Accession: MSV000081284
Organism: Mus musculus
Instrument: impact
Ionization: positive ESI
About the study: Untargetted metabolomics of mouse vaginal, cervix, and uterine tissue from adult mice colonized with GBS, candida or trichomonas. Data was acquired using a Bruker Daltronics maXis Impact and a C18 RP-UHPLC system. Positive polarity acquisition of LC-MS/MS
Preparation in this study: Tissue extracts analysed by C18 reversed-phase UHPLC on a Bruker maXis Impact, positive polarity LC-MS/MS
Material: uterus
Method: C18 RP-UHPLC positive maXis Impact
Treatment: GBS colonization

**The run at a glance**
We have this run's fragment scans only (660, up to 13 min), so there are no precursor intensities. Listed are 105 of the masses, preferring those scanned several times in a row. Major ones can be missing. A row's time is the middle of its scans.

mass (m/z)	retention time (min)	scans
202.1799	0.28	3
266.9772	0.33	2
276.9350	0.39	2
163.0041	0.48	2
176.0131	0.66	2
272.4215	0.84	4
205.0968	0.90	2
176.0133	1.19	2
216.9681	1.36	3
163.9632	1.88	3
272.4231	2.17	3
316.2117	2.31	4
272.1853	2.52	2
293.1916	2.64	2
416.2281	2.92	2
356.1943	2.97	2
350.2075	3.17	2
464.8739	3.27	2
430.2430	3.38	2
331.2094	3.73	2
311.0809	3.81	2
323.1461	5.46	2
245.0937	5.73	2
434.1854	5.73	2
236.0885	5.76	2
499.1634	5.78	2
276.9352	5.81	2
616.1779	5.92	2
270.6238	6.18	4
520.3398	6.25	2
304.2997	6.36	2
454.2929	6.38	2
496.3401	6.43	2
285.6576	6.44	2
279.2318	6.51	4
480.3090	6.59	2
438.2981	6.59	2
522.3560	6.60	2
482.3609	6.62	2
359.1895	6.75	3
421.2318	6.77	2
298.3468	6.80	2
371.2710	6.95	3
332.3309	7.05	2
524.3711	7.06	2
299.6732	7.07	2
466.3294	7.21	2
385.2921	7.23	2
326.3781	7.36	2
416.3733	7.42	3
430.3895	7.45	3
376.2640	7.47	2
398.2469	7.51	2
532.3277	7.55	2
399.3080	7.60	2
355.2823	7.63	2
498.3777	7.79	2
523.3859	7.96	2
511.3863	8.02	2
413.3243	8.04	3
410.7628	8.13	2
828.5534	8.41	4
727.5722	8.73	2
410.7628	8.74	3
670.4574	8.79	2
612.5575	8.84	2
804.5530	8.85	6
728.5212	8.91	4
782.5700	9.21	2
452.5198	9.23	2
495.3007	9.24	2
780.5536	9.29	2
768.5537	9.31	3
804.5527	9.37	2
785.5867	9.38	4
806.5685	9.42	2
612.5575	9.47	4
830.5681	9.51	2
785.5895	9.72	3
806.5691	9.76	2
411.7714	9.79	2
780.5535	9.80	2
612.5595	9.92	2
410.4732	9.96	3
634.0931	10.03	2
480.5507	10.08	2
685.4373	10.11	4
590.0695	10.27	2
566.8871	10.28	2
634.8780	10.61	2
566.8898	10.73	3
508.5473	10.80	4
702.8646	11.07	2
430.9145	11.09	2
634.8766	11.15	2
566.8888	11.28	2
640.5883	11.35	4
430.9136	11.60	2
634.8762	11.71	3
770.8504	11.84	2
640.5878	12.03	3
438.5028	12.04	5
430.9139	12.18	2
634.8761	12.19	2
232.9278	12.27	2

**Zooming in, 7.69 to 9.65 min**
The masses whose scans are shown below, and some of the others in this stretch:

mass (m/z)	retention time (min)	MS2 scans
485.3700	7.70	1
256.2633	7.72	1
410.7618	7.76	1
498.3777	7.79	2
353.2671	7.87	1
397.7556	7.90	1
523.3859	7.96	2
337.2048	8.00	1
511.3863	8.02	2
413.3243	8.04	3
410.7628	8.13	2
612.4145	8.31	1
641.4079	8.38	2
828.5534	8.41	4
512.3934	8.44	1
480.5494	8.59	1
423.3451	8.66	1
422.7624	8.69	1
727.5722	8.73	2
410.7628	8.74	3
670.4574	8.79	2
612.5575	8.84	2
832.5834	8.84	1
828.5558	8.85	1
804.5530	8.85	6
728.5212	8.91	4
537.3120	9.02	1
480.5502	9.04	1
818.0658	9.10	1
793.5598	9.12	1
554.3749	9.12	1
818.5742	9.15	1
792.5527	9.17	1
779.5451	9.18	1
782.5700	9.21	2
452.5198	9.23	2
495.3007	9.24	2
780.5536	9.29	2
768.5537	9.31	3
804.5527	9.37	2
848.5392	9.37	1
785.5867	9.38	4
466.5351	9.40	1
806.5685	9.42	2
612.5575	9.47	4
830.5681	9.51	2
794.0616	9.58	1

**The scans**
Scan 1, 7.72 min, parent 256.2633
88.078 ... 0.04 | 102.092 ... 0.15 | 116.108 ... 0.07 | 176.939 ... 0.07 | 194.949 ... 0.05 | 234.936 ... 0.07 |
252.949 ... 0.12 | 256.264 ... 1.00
Composition C16H34NO+; not identified further. A better scan would help confirm this.

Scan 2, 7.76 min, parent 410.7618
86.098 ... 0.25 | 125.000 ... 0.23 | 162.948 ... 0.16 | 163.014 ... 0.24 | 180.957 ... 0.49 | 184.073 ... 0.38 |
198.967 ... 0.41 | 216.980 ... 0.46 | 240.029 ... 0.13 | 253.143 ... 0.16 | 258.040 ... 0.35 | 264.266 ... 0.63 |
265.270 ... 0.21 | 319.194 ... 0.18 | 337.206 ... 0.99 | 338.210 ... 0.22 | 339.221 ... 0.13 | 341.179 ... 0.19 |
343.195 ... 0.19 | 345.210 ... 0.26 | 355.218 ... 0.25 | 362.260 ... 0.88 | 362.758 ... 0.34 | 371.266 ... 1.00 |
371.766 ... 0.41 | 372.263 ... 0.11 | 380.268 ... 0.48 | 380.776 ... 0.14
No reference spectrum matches. No confident formula. Losses from the precursor: CH4S to 362.758.

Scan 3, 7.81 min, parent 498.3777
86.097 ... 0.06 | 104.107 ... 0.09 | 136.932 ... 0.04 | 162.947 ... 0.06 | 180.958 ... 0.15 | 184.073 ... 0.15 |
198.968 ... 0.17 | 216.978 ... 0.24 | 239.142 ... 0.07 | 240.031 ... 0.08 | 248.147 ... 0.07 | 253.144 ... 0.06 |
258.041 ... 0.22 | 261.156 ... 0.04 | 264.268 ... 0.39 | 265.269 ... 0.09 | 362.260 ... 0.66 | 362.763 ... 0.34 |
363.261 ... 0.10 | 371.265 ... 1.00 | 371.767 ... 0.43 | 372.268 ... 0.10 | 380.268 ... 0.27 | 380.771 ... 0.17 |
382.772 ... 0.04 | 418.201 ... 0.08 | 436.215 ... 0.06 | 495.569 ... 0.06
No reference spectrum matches. No confident formula.

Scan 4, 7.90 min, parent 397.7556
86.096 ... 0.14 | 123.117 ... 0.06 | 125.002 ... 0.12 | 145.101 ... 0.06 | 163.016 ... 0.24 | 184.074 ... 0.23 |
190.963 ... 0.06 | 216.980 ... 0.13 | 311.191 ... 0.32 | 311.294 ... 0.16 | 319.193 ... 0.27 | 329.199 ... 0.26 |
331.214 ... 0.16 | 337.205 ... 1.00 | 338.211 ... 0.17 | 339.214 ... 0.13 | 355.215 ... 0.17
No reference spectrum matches. No confident formula.

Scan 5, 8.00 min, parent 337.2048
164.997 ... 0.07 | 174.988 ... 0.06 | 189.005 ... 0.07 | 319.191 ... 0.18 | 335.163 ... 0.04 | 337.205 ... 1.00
Ion formula probably C19H30ClN2O+. A better scan would help confirm this.

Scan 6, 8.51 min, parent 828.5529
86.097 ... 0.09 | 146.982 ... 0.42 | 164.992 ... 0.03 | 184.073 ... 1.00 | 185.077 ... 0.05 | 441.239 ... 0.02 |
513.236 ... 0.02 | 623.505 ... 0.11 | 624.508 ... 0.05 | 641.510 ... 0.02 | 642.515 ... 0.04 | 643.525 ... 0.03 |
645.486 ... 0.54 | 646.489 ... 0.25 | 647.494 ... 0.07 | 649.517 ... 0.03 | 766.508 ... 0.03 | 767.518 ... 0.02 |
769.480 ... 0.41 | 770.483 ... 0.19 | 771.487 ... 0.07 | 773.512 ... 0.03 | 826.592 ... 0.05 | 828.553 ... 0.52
Ion formula probably C46H80NNaO8P+. Estimated probability 0.89. Class: Glycerophospholipids.
Annotated peaks: 86.097 = C5H12N+ | 146.982 = C2H5NaO4P+ | 769.480 = C43H71NaO8P+ | 828.553 = C46H80NNaO8P+ precursor

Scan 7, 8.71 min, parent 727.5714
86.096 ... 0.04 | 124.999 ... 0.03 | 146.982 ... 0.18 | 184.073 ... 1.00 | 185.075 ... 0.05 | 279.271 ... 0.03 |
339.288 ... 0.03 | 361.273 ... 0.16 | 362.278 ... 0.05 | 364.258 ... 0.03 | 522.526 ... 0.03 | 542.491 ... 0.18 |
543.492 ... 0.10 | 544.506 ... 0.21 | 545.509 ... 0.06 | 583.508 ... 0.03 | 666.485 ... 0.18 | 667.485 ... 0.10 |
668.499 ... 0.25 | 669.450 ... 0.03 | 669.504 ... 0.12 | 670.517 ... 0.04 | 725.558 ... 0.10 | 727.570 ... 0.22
Ion formula probably C39H81N2NaO6P+. Estimated probability 0.66.
Annotated peaks: 86.096 = C5H12N+ | 146.982 = C2H5NaO4P+ | 544.506 = C34H67NNaO2+ | 668.499 = C36H72NNaO6P+ | 727.570 = C39H81N2NaO6P+ precursor

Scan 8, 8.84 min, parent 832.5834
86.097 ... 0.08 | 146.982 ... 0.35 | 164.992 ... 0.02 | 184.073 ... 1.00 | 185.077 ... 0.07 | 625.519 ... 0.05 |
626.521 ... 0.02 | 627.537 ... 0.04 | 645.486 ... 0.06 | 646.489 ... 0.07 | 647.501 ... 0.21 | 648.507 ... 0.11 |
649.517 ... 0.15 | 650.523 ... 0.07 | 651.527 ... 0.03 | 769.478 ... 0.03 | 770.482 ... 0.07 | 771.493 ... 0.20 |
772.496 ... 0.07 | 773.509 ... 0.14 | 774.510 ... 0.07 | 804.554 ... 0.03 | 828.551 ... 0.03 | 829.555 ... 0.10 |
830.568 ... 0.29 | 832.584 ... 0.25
Likely the lipid PC 40:7 (C48H82NO8P, [M+H]+). A better scan would help confirm this. Estimated probability 0.86.
Annotated peaks: 86.097 = C5H12N+ | 184.073 = C5H15NO4P+ | 645.486 = C36H70O7P+ | 773.509 = C45H74O8P+ | 832.584 = C48H83NO8P+ precursor

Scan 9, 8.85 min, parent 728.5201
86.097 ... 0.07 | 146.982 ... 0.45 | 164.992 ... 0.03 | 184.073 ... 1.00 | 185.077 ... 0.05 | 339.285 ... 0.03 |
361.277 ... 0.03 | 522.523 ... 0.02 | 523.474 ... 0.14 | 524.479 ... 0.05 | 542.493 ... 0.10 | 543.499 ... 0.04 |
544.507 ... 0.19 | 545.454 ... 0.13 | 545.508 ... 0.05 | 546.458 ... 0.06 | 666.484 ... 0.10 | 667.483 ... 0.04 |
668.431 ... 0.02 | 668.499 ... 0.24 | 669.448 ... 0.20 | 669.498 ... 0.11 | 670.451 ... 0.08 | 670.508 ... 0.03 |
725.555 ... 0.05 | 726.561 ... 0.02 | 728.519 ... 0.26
Ion formula probably C38H76NNaO8P+. Estimated probability 0.75. Class: Glycerophospholipids.
Annotated peaks: 86.097 = C5H12N+ | 146.982 = C2H5NaO4P+ | 523.474 = C33H63O4+ | 545.454 = C33H62NaO4+ | 668.499 = C36H72NNaO6P+ | 669.448 = C35H67NaO8P+ | 728.519 = C38H76NNaO8P+ precursor

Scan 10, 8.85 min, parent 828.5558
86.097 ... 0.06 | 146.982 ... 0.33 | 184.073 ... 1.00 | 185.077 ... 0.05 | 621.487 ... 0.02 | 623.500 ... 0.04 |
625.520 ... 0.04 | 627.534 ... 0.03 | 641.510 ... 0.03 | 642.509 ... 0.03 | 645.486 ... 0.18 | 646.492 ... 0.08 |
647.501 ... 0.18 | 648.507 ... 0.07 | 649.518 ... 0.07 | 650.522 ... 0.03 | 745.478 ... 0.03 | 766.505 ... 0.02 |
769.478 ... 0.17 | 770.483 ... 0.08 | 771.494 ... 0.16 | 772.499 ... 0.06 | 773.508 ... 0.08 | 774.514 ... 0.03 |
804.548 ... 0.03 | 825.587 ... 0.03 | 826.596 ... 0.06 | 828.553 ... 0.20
Ion formula probably C46H80NNaO8P+. Estimated probability 0.89. Class: Glycerophospholipids.
Annotated peaks: 86.097 = C5H12N+ | 146.982 = C2H5NaO4P+ | 648.507 = C37H72NNaO4P+ | 769.478 = C43H71NaO8P+ | 771.494 = C43H73NaO8P+ | 773.508 = C43H75NaO8P+ | 828.553 = C46H80NNaO8P+ precursor

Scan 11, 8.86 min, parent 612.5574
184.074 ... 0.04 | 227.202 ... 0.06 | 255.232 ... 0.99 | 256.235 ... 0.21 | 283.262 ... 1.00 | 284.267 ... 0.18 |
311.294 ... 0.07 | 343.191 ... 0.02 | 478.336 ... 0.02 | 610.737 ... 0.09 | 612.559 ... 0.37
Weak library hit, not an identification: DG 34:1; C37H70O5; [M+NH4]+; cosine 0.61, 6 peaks. Candidate ion formulas, none certain: C37H74NO5+ 0.82. Under C37H74NO5+: fragments: 311.294 C20H39O2+, 283.262 C18H35O2+, 255.232 C16H31O2+, 227.202 C14H27O2+.

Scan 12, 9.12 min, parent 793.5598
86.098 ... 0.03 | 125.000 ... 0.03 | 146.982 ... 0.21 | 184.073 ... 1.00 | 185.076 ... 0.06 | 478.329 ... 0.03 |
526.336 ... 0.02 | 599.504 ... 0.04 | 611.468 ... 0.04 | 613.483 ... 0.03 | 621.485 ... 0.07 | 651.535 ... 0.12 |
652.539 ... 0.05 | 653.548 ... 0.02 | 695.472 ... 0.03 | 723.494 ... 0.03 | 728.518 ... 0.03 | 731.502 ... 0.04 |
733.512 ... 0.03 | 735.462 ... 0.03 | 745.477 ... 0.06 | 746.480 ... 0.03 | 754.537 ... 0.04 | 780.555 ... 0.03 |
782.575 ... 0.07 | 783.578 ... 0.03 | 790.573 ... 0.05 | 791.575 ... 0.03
Ion formula probably C45H79NO8P+. The selected precursor is its M+1 isotope peak. Estimated probability 0.74.

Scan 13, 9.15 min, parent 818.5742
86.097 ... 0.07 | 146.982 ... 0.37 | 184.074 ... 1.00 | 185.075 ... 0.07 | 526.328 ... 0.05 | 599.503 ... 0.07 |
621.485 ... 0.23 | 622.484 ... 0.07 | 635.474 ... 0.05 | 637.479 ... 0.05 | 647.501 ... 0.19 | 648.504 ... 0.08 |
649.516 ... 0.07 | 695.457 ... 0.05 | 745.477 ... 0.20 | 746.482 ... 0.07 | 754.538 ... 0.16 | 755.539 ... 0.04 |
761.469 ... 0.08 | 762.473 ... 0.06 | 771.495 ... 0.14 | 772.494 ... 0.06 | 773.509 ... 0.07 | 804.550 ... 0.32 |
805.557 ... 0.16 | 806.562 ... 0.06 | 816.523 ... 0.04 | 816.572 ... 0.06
Ion formula probably C47H81NO8P+. A better scan would help confirm this. Estimated probability 0.82.
Annotated peaks: 86.097 = C5H12N+ | 184.074 = C5H15NO4P+ | 526.328 = C28H49NO6P+ | 599.503 = C39H67O4+ | 637.479 = C34H70O8P+ | 754.538 = C42H77NO8P+ | 773.509 = C45H74O8P+

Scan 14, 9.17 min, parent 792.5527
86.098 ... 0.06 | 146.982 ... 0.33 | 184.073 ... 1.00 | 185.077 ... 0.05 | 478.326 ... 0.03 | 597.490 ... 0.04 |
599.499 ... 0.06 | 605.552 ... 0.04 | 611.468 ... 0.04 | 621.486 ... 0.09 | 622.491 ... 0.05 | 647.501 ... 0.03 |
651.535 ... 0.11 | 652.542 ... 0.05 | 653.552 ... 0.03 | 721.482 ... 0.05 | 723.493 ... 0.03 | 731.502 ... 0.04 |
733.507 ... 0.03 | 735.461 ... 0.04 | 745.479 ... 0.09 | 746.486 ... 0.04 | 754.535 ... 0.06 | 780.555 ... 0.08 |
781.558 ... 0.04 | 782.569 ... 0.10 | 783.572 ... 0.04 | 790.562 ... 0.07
Ion formula probably C45H79NO8P+. Estimated probability 0.80. Class: Glycerophospholipids.
Annotated peaks: 184.073 = C5H15NO4P+ | 651.535 = C43H71O4+ | 652.542 = C39H75NO4P+ | 721.482 = C41H70O8P+ | 754.535 = C42H77NO8P+

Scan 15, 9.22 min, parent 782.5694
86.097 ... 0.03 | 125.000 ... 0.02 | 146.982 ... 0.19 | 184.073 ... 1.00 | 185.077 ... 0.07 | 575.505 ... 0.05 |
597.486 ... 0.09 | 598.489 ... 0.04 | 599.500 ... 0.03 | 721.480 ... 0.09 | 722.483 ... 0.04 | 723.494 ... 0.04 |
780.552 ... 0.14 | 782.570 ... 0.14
Ion formula probably C44H81NO8P+. Estimated probability 0.70. Class: Glycerophospholipids.
Annotated peaks: 184.073 = C5H15NO4P+ | 575.505 = C37H67O4+ | 782.570 = C44H81NO8P+ precursor

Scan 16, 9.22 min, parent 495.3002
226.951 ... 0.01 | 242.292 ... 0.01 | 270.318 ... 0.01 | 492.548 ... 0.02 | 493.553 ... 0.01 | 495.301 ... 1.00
Composition C29H45NaO3P+; not identified further. This ion alone may not settle the call.

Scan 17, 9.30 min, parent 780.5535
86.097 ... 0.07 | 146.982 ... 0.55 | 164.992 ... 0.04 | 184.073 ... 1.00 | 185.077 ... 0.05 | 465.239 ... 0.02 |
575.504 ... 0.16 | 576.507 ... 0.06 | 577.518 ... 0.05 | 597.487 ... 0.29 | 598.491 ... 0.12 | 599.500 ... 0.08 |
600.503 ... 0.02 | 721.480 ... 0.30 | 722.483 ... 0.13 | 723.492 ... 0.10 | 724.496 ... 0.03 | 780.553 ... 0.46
Ion formula probably C42H80NNaO8P+. Estimated probability 0.62. Class: Glycerophospholipids.
Annotated peaks: 86.097 = C5H12N+ | 146.982 = C2H5NaO4P+ | 599.500 = C37H68NaO4+ | 721.480 = C39H71NaO8P+ | 723.492 = C39H73NaO8P+ | 780.553 = C42H80NNaO8P+ precursor

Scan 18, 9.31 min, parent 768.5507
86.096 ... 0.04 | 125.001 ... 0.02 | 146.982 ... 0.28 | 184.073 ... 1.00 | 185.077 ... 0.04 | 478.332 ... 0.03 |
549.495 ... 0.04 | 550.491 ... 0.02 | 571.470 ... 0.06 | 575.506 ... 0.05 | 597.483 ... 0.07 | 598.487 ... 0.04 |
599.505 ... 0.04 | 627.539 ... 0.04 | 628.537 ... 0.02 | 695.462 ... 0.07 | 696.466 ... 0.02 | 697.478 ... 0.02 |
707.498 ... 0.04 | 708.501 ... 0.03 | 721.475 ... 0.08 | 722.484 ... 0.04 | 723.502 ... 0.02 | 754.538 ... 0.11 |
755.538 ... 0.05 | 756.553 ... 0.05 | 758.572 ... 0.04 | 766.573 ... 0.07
Ion C43H79NO8P+, likely [M+H]+ of C43H78NO8P; structure open. Estimated probability 0.76.
Annotated peaks: 184.073 = C5H15NO4P+ | 571.470 = C37H63O4+ | 575.506 = C37H67O4+ | 597.483 = C32H70O7P+ | 695.462 = C39H68O8P+ | 754.538 = C42H77NO8P+

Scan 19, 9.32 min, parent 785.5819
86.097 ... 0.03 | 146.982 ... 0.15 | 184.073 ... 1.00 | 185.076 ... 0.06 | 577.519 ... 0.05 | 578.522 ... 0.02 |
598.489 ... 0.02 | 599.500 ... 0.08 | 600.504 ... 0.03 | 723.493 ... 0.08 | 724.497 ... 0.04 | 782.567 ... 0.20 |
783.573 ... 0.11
Ion formula probably C43H82N2O8P+. This ion alone may not settle the call. Estimated probability 0.66.
Annotated peaks: 184.073 = C5H15NO4P+

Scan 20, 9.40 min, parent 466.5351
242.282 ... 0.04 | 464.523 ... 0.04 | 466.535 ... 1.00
Ion formula probably C32H68N+. A better scan would help confirm this.

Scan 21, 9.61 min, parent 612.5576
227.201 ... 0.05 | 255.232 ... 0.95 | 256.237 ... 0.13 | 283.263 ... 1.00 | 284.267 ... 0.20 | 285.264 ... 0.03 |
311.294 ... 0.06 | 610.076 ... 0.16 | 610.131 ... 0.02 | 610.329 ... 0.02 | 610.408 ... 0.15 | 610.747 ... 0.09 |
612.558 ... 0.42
Ion C37H74NO5+, likely [M]+ of C37H74NO5; structure open. A better scan would help confirm this. Estimated probability 0.81.
Annotated peaks: 227.201 = C14H27O2+ | 255.232 = C16H31O2+ | 283.263 = C18H35O2+ | 311.294 = C20H39O2+ | 612.558 = C37H74NO5+ precursor
Chance of each structure for C37H74NO5 [M]+: 0.15 CCCCCCCCCCCCCCCC(=O)OCC[N+](C)(CCO)CCOC(=O)CCCCCCCCCCCCC (in silico) | 0.85 other

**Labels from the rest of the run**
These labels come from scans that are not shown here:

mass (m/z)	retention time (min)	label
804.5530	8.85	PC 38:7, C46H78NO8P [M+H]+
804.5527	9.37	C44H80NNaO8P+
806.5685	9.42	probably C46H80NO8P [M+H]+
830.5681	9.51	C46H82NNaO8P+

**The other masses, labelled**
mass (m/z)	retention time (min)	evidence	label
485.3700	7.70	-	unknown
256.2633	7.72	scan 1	probably C16H34NO+
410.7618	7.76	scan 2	unknown
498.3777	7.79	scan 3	unknown
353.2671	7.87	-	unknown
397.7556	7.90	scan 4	unknown
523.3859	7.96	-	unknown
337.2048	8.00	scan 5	tentatively C19H30ClN2O+
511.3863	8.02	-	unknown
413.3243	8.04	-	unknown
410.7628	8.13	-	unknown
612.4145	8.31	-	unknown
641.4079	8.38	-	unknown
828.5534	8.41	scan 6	tentatively C46H80NNaO8P+
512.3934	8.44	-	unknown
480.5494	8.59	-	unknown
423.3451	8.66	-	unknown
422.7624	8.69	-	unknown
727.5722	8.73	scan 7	tentatively C39H81N2NaO6P+
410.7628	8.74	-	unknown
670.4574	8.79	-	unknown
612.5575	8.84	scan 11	unknown
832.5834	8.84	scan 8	likely PC 40:7, C48H82NO8P [M+H]+
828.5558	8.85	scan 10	tentatively C46H80NNaO8P+
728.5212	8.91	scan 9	tentatively C38H76NNaO8P+
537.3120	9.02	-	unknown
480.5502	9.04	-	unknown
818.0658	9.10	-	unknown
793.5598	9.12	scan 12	perhaps an isotope peak of C45H79NO8P+
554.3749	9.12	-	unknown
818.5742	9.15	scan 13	tentatively C47H81NO8P+
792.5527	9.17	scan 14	tentatively C45H79NO8P+
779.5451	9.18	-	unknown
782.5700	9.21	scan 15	tentatively C44H81NO8P+
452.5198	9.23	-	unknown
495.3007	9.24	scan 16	probably C29H45NaO3P+
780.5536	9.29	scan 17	tentatively C42H80NNaO8P+
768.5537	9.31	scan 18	probably C43H78NO8P [M+H]+
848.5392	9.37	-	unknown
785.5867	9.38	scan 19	tentatively C43H82N2O8P+
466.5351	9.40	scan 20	tentatively C32H68N+
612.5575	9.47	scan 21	probably C37H74NO5 [M]+
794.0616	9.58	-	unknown